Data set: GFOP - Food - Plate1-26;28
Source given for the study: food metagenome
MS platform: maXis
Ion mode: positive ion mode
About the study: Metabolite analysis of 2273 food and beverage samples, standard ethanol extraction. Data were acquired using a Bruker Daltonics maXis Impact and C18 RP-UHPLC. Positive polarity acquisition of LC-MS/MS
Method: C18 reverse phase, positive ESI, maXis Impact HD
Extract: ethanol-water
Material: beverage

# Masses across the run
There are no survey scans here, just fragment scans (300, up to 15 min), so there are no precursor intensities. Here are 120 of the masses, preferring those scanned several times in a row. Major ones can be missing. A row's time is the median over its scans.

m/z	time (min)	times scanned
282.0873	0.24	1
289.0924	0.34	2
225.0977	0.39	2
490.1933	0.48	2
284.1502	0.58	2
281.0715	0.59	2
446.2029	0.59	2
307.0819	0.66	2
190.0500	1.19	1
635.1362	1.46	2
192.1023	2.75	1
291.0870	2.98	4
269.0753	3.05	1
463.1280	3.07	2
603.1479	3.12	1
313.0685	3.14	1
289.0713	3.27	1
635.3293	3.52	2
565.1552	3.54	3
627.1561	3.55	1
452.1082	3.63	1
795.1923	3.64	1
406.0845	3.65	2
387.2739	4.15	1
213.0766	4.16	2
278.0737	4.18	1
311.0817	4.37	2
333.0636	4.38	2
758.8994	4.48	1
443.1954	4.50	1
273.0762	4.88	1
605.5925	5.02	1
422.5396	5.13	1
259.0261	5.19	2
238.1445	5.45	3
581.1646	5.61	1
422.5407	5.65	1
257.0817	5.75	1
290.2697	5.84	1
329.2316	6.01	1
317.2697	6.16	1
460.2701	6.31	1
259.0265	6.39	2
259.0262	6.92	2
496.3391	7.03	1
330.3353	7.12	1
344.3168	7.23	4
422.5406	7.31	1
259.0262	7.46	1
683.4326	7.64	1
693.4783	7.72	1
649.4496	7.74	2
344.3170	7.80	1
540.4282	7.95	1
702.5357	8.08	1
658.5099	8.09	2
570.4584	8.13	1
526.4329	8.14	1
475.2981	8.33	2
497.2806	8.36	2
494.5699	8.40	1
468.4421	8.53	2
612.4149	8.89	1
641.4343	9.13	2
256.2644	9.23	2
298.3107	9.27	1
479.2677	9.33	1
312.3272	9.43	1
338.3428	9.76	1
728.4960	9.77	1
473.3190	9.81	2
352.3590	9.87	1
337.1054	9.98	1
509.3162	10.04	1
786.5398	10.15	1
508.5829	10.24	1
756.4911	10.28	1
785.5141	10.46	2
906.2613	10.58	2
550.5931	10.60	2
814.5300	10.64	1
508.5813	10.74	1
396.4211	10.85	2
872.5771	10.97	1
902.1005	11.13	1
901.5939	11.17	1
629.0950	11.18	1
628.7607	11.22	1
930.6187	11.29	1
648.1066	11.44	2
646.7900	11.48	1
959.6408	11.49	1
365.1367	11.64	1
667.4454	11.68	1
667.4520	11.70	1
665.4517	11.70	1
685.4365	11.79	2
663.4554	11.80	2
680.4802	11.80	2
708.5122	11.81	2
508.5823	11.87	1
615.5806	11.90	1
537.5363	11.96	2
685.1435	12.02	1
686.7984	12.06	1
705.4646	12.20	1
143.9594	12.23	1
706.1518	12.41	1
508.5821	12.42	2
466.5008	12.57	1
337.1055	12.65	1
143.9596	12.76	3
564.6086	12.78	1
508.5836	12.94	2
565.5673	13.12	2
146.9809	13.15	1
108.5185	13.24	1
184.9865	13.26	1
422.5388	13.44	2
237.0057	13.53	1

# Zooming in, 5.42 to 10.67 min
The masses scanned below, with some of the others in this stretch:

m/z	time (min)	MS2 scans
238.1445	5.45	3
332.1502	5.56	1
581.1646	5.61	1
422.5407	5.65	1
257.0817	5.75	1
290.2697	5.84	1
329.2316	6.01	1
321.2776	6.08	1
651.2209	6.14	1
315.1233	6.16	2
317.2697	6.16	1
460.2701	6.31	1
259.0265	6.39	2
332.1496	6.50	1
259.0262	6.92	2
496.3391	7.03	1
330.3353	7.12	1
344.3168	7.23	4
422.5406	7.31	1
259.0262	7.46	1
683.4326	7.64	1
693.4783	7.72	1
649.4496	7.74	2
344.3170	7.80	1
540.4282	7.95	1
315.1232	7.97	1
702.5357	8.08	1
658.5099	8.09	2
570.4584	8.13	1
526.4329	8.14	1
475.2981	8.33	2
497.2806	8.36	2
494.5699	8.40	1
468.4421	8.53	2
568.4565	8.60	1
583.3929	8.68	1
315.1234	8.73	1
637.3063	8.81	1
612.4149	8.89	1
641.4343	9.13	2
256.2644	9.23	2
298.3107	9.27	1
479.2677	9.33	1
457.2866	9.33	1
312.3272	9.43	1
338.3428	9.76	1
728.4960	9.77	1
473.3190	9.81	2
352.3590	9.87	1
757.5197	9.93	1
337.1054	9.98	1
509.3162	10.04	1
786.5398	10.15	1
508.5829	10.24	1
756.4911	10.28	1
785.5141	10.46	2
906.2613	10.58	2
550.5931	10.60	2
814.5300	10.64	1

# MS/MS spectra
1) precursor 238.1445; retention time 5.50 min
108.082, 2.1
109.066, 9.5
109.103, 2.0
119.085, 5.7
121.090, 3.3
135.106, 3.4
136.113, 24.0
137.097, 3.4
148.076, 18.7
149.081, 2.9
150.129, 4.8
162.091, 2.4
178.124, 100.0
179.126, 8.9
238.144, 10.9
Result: Precursor loses C2H4O2 to 178.124. Likely formula C13H19NO3 ([M+H]+, ion C13H20NO3+). Confidence 0.86.

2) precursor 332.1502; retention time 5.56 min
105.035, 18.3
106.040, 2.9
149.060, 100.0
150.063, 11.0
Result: Tentatively Diethylene glycol dibenzoate, O=C(OCCOCCOC(=O)c1ccccc1)c1ccccc1 (C18H18O5, [M+NH4]+). Confidence 0.51. Likely class: Benzene and substituted derivatives.
Structure candidates for C18H18O5 [M+NH4]+, most likely first:
  Diethylene glycol dibenzoate, O=C(OCCOCCOC(=O)c1ccccc1)c1ccccc1 (0.51)
  not listed (0.49)

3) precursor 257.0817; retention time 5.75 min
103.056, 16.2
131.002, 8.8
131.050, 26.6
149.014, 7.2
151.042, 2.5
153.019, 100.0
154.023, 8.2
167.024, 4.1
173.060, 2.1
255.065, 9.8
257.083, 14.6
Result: Assigned ions: 173.060 C11H9O2+, 153.019 C7H5O4+, 131.050 C9H7O+, 103.056 C8H7+. [M+H]+ of Pinocembrin (C15H12O4); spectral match. O=C1CC(c2ccccc2)Oc2cc(O)cc(O)c21

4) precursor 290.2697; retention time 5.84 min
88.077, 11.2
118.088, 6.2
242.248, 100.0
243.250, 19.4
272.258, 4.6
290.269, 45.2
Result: Likely formula C16H35NO3 ([M+H]+, ion C16H36NO3+). Confidence 0.81.
Structure candidates for C16H35NO3 [M+H]+, most likely first:
  N,N-bis(2-hydroxyethyl)dodecan-1-amine oxide, CCCCCCCCCCCC[N+]([O-])(CCO)CCO (0.46)
  not listed (0.54)

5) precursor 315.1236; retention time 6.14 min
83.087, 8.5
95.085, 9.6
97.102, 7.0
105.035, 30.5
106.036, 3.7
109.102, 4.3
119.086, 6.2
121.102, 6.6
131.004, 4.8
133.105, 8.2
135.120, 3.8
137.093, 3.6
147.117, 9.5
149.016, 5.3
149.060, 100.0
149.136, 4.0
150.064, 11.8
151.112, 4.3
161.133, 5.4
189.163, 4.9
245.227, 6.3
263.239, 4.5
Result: Assigned ions: 149.060 C9H9O2+, 147.117 C11H15+, 121.102 C9H13+, 105.035 C7H5O+, 97.102 C7H13+, 95.085 C7H11+. Tentatively Diethylene glycol dibenzoate, O=C(OCCOCCOC(=O)c1ccccc1)c1ccccc1 or a related isomer (C18H18O5, [M+H]+). Confidence 0.61.
Structure candidates for C18H18O5 [M+H]+, most likely first:
  Diethylene glycol dibenzoate, O=C(OCCOCCOC(=O)c1ccccc1)c1ccccc1 (0.47)
  not listed (0.53)

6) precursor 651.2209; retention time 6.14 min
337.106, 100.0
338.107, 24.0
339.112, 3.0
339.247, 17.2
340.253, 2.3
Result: Tentative composition C36H36NaO10+. Confidence 0.70.

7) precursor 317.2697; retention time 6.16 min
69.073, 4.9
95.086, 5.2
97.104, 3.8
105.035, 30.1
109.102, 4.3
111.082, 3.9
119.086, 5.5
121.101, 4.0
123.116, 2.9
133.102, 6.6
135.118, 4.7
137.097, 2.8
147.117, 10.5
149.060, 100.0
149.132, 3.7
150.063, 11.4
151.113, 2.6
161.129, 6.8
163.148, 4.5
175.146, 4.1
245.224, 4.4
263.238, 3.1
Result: Likely formula C18H36O4 ([M+H]+, ion C18H37O4+).

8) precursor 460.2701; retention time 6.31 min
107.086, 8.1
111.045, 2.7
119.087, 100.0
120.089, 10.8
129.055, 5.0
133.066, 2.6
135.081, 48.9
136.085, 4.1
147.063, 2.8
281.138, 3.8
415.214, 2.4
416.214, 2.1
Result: Tentative composition C26H38NO6+. This scan alone may not settle the call. Confidence 0.78.

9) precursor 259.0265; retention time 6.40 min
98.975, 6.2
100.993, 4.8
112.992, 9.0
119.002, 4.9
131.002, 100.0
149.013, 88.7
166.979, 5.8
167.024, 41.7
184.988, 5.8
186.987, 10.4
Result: Reads as metal adduct ion. Confidence 0.82.

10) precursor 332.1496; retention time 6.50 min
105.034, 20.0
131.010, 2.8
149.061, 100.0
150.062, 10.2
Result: Fragment formulas: 149.061 C9H9O2+, 105.034 C7H5O+. Tentatively Diethylene glycol dibenzoate, O=C(OCCOCCOC(=O)c1ccccc1)c1ccccc1 (C18H18O5, [M+NH4]+). Confidence 0.51. Likely class: Benzene and substituted derivatives.
Structure candidates for C18H18O5 [M+NH4]+, most likely first:
  Diethylene glycol dibenzoate, O=C(OCCOCCOC(=O)c1ccccc1)c1ccccc1 (0.51)
  not listed (0.49)

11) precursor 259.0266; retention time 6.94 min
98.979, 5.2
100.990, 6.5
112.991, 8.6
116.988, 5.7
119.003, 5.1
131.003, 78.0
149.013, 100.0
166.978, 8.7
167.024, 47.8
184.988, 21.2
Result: Reads as metal adduct ion. Confidence 0.82.

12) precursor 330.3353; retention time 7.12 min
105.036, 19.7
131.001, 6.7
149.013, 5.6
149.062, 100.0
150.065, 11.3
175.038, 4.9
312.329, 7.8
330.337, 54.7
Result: Tentative composition C20H44NO2+. This scan alone may not settle the call. Much of the strong signal is not assigned to this ion.

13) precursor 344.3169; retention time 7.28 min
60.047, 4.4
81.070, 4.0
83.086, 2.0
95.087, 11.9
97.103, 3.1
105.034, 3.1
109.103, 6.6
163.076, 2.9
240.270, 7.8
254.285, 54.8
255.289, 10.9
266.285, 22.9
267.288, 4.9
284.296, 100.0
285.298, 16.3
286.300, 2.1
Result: Precursor loses C2H4O2 to 284.296. Tentatively the lipid Cer 20:0;O2 (C20H41NO3, [M+H]+). Confidence 0.62.

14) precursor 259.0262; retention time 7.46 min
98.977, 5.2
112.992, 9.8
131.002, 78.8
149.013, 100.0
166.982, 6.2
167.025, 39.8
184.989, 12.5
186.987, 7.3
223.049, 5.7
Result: Reads as metal adduct ion. Confidence 0.82.

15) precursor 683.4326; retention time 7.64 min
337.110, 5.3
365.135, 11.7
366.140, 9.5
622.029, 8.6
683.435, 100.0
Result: Tentative composition C35H64NaO11+. This ion alone may not settle the call.

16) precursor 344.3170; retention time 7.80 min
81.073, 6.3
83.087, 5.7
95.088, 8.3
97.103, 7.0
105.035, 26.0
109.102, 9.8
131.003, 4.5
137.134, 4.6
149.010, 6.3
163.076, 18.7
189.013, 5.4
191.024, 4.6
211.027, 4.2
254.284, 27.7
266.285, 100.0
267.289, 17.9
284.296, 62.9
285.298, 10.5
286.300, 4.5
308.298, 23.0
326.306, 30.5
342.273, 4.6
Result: Fragment formulas: 326.306 C20H40NO2+, 284.296 C18H38NO+, 266.285 C18H36N+. [M+H]+ of Cer 20:0;O2, C20H41NO3. Confidence 0.90.

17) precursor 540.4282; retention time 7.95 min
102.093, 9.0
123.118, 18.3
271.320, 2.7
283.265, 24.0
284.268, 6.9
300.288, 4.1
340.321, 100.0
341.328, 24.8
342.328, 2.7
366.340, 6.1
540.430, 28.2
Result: Peaks explained: 340.321 C21H42NO2+, 283.265 C18H35O2+, 123.118 C9H15+. Likely formula C31H57NO6 ([M+H]+, ion C31H58NO6+). Confidence 0.81. Likely class: Fatty Acyls.
Structure candidates for C31H57NO6 [M+H]+, most likely first:
  CCCCCCCCCCCCCCCC(=O)OCCN1C(C)(C)CC(OC(=O)CCC(=O)O)CC1(C)C (in silico) (0.23)
  not listed (0.77)

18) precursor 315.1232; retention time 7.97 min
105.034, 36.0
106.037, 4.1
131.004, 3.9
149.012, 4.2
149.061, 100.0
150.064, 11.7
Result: [M+H]+ of C18H18O5; probably Diethylene glycol dibenzoate, O=C(OCCOCCOC(=O)c1ccccc1)c1ccccc1 or a near isomer. Confidence 0.89.
Structure candidates for C18H18O5 [M+H]+, most likely first:
  Diethylene glycol dibenzoate, O=C(OCCOCCOC(=O)c1ccccc1)c1ccccc1 (0.42)
  not listed (0.58)

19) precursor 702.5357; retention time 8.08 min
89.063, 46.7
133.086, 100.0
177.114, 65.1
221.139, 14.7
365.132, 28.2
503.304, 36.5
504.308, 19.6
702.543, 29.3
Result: Tentative composition C35H76NO12+. Confidence 0.63.
Structure candidates for C35H72O12 [M+NH4]+, most likely first:
  CCCCCCCCCCCCCOCCOCCOCCOCCOCCOCCOCCOCCOCCOCCOCCO (0.26)
  CCCCCCCCCCCC(C)OCCOCCOCCOCCOCCOCCOCCOCCOCCOCCOCCO (in silico) (0.04)
  not listed (0.70)

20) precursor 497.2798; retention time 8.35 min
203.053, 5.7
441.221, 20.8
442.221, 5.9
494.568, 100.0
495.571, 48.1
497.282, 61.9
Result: Precursor loses C4H8 to 441.221. Ion formula C28H43NaO4P+; adduct and structure open. This ion alone may not settle the call. Much of the strong signal is not assigned to this ion.

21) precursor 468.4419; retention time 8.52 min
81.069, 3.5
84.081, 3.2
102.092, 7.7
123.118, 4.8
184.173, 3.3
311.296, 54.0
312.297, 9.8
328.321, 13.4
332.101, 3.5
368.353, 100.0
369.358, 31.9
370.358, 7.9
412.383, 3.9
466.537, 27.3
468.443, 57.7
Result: Tentatively CCCCCCCCCCCCCCCCCC(=O)OCCN1C(C)(C)CC(O)CC1(C)C or a related isomer (C29H57NO3, [M+H]+). Confidence 0.62. Likely class: Fatty Acyls.

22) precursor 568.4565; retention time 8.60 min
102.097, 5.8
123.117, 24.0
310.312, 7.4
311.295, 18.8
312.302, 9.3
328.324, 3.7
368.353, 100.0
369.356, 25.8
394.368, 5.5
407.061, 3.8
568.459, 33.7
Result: Likely formula C33H61NO6 ([M+H]+, ion C33H62NO6+). Confidence 0.85.
Structure candidates for C33H61NO6 [M+H]+, most likely first:
  CCCCCCCCCCCCCCCCCC(=O)OCCN1C(C)(C)CC(OC(=O)CCC(=O)O)CC1(C)C (in silico) (0.21)
  not listed (0.79)

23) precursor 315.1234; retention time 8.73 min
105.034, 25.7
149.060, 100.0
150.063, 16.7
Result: Peaks explained: 149.060 C9H9O2+, 105.034 C7H5O+. [M+H]+ of C18H18O5; probably Diethylene glycol dibenzoate, O=C(OCCOCCOC(=O)c1ccccc1)c1ccccc1 or a near isomer. Confidence 0.89.
Structure candidates for C18H18O5 [M+H]+, most likely first:
  Diethylene glycol dibenzoate, O=C(OCCOCCOC(=O)c1ccccc1)c1ccccc1 (0.42)
  not listed (0.58)

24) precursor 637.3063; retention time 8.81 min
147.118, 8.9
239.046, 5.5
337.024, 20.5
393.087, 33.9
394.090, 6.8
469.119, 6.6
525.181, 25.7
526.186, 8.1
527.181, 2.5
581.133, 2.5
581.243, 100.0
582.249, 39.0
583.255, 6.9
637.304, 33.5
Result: Fragments: 581.243 C29H43O8P2+, 525.181 C25H35O8P2+, 469.119 C21H27O8P2+, 393.087 C15H23O8P2+, 239.046 C4H17O7P2+, 147.118 C11H15+. Tentative composition C33H51O8P2+. Confidence 0.58.
Structure candidates for C33H50O8P2 [M+H]+, most likely first:
  CC(C)(C)c1ccc(OP2(=O)OCC3(CO2)COP(=O)(Oc2ccc(C(C)(C)C)cc2C(C)(C)C)OC3)c(C(C)(C)C)c1 (0.47)
  not listed (0.53)

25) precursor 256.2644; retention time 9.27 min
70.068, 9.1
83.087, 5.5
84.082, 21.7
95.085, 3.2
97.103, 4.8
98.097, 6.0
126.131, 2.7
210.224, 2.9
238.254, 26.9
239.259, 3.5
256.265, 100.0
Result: Peaks explained: 238.254 C16H32N+, 210.224 C14H28N+, 98.097 C6H12N+, 97.103 C7H13+, 84.082 C5H10N+, 83.087 C6H11+. Likely formula C16H33NO ([M+H]+, ion C16H34NO+). Confidence 0.98.

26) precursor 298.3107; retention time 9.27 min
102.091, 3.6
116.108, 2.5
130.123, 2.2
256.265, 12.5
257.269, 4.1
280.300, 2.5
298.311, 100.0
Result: Precursor loses H2O to 280.300, C3H6 to 256.265. Fragment formulas: 280.300 C19H38N+, 256.265 C16H34NO+, 116.108 C6H14NO+, 102.091 C5H12NO+. Likely formula C19H39NO ([M+H]+, ion C19H40NO+). Confidence 0.97.
Structure candidates for C19H39NO [M+H]+, most likely first:
  Hexadecanoic acid propylamide, CCCCCCCCCCCCCCCC(=O)NCCC (0.15)
  Palmitoylisopropylamide, CCCCCCCCCCCCCCCC(=O)NC(C)C (0.09)
  not listed (0.76)

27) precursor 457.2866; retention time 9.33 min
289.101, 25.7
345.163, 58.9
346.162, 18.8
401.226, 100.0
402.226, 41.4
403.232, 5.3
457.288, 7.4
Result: Precursor loses C4H8 to 401.226. Tentative composition C28H42O3P+. Confidence 0.71.
Structure candidates for C28H41O3P [M+H]+, most likely first:
  CC(C)(C)c1cc(C(C)(C)C)c2op(O)oc3c(C(C)(C)C)cc(C(C)(C)C)cc3c2c1 (0.27)
  not listed (0.73)

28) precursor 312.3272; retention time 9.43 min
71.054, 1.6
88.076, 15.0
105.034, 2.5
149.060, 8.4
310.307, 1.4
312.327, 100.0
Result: Likely formula C20H41NO ([M+H]+, ion C20H42NO+). Confidence 0.92.
Structure candidates for C20H41NO [M+H]+, most likely first:
  N-hexadecylbutanamide, CCCCCCCCCCCCCCCCNC(=O)CCC (0.06)
  4-hexadecylmorpholine, CCCCCCCCCCCCCCCCN1CCOCC1 (0.04)
  N-hexadecyl-2-methylpropanamide, CCCCCCCCCCCCCCCCNC(=O)C(C)C (0.04)
  not listed (0.86)

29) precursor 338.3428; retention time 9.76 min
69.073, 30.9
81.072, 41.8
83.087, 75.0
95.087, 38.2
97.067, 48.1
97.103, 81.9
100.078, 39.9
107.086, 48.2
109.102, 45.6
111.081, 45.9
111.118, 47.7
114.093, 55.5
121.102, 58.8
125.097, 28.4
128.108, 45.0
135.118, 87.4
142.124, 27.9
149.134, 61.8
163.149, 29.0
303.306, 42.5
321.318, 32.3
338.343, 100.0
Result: Precursor loses NH3 to 321.318, H2O + NH3 to 303.306. Fragments: 149.134 C11H17+, 135.118 C10H15+. Likely formula C22H43NO ([M+H]+, ion C22H44NO+). Confidence 0.96. Likely class: Fatty Acyls.

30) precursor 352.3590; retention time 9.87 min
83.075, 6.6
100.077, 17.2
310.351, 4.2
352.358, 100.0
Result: Precursor loses C2H2O to 310.351. Tentative composition C23H46NO+. Confidence 0.51.

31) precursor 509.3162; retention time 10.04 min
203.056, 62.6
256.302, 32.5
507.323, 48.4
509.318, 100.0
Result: Ion formula C30H47NaO3P+; adduct and structure open. This ion alone may not settle the call.

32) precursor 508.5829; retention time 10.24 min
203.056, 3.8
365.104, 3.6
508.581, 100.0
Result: Tentative composition C35H74N+. This scan alone may not settle the call.

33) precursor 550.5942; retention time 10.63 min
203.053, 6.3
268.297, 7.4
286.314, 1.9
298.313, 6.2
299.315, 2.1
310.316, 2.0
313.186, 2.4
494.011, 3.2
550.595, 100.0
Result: Tentative composition C37H76NO+.

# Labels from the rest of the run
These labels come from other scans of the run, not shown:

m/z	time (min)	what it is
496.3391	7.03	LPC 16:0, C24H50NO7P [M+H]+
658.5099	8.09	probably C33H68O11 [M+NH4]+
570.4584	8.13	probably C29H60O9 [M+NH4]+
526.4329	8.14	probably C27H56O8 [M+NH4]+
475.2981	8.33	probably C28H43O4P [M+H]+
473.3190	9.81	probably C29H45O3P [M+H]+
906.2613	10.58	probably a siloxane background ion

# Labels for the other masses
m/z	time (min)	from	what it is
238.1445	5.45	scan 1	probably C13H19NO3 [M+H]+
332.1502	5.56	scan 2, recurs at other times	tentatively Diethylene glycol dibenzoate, C18H18O5 [M+NH4]+, usually a lab contaminant (perhaps background, or a peak's tail)
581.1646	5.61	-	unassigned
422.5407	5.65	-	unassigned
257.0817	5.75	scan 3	putatively Pinocembrin, C15H12O4 [M+H]+
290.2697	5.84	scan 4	probably C16H35NO3 [M+H]+
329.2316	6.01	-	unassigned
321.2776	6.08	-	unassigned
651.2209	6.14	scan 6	tentatively C36H36NaO10+
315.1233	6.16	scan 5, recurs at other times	tentatively Diethylene glycol dibenzoate or an isomer, C18H18O5 [M+H]+, usually a lab contaminant (perhaps background, or a peak's tail)
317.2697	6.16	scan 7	probably C18H36O4 [M+H]+
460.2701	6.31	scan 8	tentatively C26H38NO6+
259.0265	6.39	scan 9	probably a metal adduct ion
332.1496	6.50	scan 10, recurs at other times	tentatively Diethylene glycol dibenzoate, C18H18O5 [M+NH4]+, usually a lab contaminant (perhaps background, or a peak's tail)
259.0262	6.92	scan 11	probably a metal adduct ion
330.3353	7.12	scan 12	tentatively C20H44NO2+ (the spectrum may be mixed)
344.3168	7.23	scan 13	tentatively Cer 20:0;O2, C20H41NO3 [M+H]+
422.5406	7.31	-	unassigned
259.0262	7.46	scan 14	probably a metal adduct ion
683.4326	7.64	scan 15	tentatively C35H64NaO11+
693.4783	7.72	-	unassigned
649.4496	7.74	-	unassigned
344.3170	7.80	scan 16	Cer 20:0;O2, C20H41NO3 [M+H]+
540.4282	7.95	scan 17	probably C31H57NO6 [M+H]+
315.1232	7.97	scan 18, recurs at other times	likely Diethylene glycol dibenzoate or an isomer, C18H18O5 [M+H]+, usually a lab contaminant (perhaps background, or a peak's tail)
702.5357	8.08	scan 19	tentatively C35H76NO12+
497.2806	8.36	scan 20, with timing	probably [M+Na]+ of the molecule that gives 475.2981 (C28H43O4P)
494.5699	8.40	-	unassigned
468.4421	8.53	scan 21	tentatively CCCCCCCCCCCCCCCCCC(=O)OCCN1C(C)(C)CC(O)CC1(C)C or an isomer, C29H57NO3 [M+H]+, usually a lab contaminant
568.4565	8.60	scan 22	probably C33H61NO6 [M+H]+
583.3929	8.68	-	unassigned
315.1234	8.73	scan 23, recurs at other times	likely Diethylene glycol dibenzoate or an isomer, C18H18O5 [M+H]+, usually a lab contaminant (perhaps background, or a peak's tail)
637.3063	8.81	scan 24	tentatively C33H51O8P2+
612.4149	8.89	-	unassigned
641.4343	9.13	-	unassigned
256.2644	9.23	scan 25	probably C16H33NO [M+H]+
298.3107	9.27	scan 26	probably C19H39NO [M+H]+
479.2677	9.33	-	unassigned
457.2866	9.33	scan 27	tentatively C28H42O3P+
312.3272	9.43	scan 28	probably C20H41NO [M+H]+
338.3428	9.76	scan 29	probably C22H43NO [M+H]+
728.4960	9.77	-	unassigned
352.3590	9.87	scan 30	tentatively C23H46NO+
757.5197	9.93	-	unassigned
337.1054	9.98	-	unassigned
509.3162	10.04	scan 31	probably C30H47NaO3P+
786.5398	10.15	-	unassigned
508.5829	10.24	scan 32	tentatively C35H74N+
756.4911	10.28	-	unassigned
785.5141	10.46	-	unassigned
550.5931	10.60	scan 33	tentatively C37H76NO+
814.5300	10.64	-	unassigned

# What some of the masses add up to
- At 8.33 min, 2 masses probably come from one molecule, C28H43O4P: 475.2981 [M+H]+ and 497.2806 [M+Na]+.